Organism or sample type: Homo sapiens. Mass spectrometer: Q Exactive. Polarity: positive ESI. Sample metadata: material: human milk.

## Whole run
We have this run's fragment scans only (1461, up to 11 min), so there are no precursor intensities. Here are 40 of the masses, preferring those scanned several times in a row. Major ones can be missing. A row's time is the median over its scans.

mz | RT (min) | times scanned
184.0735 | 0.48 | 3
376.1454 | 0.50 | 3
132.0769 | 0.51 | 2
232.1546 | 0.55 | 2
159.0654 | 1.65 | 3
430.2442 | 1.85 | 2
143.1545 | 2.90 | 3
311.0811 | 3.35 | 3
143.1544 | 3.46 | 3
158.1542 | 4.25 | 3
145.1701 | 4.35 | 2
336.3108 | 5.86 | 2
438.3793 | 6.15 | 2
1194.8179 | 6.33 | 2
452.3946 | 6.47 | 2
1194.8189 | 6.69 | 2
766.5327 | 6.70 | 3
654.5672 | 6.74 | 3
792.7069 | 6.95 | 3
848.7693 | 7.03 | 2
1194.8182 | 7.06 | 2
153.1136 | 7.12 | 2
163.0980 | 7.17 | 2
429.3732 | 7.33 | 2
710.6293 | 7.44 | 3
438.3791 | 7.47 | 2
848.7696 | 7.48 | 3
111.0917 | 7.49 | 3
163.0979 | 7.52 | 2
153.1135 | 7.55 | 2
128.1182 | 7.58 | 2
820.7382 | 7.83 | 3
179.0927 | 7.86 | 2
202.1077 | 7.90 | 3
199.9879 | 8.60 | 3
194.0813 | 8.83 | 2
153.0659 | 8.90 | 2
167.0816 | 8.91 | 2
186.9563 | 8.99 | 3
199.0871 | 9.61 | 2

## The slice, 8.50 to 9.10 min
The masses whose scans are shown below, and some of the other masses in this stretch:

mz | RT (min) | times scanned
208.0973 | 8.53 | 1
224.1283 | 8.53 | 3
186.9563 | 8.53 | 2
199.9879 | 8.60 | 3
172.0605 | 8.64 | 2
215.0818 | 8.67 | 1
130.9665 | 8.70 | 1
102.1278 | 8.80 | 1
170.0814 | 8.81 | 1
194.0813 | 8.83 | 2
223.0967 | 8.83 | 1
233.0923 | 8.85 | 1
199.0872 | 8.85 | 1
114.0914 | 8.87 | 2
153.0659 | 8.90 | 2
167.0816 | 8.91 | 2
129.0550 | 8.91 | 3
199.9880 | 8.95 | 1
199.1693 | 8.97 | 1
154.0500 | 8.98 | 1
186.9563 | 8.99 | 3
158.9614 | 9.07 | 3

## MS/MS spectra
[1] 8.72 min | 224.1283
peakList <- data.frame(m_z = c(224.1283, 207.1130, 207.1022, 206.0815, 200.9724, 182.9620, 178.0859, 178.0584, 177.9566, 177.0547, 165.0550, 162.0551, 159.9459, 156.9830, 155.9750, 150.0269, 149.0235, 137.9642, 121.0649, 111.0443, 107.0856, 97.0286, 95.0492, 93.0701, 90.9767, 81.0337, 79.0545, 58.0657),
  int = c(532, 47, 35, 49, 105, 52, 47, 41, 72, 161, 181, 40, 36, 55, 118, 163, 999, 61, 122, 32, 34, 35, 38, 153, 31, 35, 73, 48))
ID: Ion formula C12H18NO3+; adduct and structure open. This scan alone may not settle the call. Some main peaks are unassigned, so the spectrum may be mixed.

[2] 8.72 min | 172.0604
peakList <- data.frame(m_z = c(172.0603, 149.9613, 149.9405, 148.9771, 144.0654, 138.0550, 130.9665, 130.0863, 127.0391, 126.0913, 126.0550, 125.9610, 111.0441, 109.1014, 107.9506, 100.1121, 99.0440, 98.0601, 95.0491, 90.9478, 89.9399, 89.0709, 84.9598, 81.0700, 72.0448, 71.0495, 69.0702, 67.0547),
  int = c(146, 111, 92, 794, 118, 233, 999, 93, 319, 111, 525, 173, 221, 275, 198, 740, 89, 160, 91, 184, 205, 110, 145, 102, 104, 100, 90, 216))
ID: Best ion formula, uncertain: C7H10NO4+. This scan alone may not settle the call. Some main peaks are unassigned, so the spectrum may be mixed.

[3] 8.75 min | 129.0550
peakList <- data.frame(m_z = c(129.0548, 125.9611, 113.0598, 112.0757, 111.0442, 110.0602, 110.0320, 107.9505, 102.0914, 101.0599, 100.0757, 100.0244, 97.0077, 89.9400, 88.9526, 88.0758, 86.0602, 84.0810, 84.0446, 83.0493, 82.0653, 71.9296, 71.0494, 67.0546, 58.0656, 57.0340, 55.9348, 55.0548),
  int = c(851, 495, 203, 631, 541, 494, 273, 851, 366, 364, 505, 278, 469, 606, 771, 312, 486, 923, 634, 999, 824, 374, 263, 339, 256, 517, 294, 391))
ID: Mass differences fit H2O to 111.0442, CO to 101.0599, CH2O2 to 83.0493, C2H2O3 to 55.0548. Low-mass fragments fit 113.0598 C6H9O2+, 111.0442 C6H7O2+, 101.0599 C5H9O2+, 84.0446 C4H6NO+, 83.0493 C5H7O+, 71.0494 C4H7O+, 67.0546 C5H7+, 57.0340 C3H5O+.

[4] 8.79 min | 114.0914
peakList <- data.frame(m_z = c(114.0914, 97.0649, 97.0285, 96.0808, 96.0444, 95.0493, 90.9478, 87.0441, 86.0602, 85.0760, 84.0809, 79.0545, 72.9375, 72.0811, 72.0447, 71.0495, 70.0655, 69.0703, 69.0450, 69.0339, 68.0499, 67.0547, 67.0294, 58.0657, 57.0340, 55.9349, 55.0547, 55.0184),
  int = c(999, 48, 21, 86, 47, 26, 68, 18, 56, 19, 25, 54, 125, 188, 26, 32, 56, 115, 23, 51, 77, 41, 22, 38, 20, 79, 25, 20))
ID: Likely formula C6H11NO ([M+H]+, ion C6H12NO+).
Chance of each structure for C6H11NO [M+H]+:
  Caprolactam, OC1=NCCCCC1 19%
  3-iminohexan-2-one, CCCC(=N)C(C)=O 5%
  not listed 76%
Peaks:
  114.0914 = C6H12NO+ (precursor)
  97.0649 = C6H9O+ (loss of NH3)
  96.0808 = C6H10N+ (loss of H2O)
  86.0602 = C4H8NO+ (loss of C2H4)
  84.0809 = C5H10N+ (loss of CH2O)
  79.0545 = C6H7+ (loss of H2O + NH3)
  72.0811 = C4H10N+ (loss of C2H2O)
  72.0447 = C3H6NO+ (loss of C3H6)
  71.0495 = C4H7O+ (loss of C2H5N)
  70.0655 = C4H8N+ (loss of C2H4O)
  69.0703 = C5H9+ (loss of CH3NO)
  69.0339 = C4H5O+ (loss of C2H7N)
  68.0499 = C4H6N+ (loss of C2H6O)
  67.0547 = C5H7+ (loss of CH5NO)
  58.0657 = C3H8N+ (loss of C3H4O)
  57.0340 = C3H5O+ (loss of C3H7N)
  55.0547 = C4H7+ (loss of C2H5NO)
  55.0184 = C3H3O+ (loss of C3H9N)

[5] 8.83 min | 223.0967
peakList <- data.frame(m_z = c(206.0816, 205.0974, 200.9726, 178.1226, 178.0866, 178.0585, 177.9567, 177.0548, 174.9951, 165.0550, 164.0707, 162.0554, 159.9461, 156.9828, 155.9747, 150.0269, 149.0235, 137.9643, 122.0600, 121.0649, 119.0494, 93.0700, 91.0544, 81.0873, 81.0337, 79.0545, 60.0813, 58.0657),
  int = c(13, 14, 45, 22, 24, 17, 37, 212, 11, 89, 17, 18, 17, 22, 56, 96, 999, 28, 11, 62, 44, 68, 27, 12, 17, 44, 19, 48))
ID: Likely Diethyl phthalate, CCOC(=O)c1ccccc1C(=O)OCC or a close isomer (C12H14O4, [M+H]+). Likely class: Benzene and substituted derivatives.
Chance of each structure for C12H14O4 [M+H]+:
  Diethyl phthalate, CCOC(=O)c1ccccc1C(=O)OCC 45%
  not listed 55%
Peaks:
  177.0548 = C10H9O3+ (loss of C2H6O)
  165.0550 = C9H9O3+ (loss of C3H6O)
  149.0235 = C8H5O3+ (loss of C4H10O)
  121.0649 = C8H9O+ (loss of C4H6O3)
  119.0494 = C8H7O+ (loss of C4H8O3)
  93.0700 = C7H9+ (loss of C5H6O4)
  79.0545 = C6H7+ (loss of C6H8O4)

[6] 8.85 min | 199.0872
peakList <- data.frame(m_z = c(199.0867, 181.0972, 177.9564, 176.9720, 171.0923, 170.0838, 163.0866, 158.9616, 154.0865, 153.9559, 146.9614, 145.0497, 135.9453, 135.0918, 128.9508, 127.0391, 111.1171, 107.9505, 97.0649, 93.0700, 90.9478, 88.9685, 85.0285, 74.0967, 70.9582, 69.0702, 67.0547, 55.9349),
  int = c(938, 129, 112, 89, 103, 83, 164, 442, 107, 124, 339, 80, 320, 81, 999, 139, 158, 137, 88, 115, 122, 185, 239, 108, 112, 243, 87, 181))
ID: Best ion formula, uncertain: C12H11N2O+. The call may need more than this one scan. Some main peaks are unassigned, so the spectrum may be mixed.

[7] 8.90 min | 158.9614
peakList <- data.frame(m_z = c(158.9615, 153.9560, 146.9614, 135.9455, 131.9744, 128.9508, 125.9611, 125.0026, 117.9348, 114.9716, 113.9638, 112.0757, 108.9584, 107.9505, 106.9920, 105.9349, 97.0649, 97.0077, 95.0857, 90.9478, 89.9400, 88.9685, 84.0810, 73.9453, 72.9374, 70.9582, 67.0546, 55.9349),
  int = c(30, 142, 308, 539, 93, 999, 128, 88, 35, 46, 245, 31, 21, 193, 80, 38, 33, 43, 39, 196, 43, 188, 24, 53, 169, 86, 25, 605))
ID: Reads as salt cluster ion.

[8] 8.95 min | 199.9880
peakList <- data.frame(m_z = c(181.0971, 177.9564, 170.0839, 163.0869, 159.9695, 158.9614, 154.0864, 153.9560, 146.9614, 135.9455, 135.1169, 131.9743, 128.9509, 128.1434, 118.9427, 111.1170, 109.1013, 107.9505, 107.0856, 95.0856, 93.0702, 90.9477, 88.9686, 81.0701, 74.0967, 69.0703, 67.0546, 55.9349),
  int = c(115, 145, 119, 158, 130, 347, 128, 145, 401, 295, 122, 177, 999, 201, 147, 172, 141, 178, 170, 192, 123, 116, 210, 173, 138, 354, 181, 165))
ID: Probably not a sample metabolite as such: iron adduct ion, FeC5H8N2O3+.

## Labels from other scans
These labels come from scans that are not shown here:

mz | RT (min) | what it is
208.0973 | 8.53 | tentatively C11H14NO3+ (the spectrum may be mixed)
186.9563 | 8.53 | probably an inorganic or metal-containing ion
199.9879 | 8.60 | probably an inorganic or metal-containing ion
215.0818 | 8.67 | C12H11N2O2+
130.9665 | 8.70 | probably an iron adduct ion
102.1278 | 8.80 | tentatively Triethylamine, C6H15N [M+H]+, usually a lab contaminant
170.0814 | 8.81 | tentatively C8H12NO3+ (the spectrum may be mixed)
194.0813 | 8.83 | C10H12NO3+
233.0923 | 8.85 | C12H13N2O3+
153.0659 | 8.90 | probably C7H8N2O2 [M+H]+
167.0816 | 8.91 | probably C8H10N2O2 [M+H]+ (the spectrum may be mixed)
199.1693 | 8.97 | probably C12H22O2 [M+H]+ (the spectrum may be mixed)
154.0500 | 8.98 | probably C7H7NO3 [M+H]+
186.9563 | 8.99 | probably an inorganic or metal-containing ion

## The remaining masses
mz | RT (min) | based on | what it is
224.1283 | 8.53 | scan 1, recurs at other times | probably C12H18NO3+ (the spectrum may be mixed) (perhaps background, or a peak's tail)
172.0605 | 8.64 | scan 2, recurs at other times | tentatively C7H10NO4+ (the spectrum may be mixed) (perhaps background, or a peak's tail)
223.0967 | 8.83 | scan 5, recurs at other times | likely Diethyl phthalate or an isomer, C12H14O4 [M+H]+, usually a lab contaminant (perhaps background, or a peak's tail)
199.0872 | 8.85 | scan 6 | tentatively C12H11N2O+ (the spectrum may be mixed)
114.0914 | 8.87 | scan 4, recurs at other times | probably C6H11NO [M+H]+ (perhaps background, or a peak's tail)
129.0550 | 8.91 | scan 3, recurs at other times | not assigned (perhaps background, or a peak's tail)
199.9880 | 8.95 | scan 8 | probably an iron adduct ion
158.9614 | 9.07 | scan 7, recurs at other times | probably a salt cluster ion (perhaps background, or a peak's tail)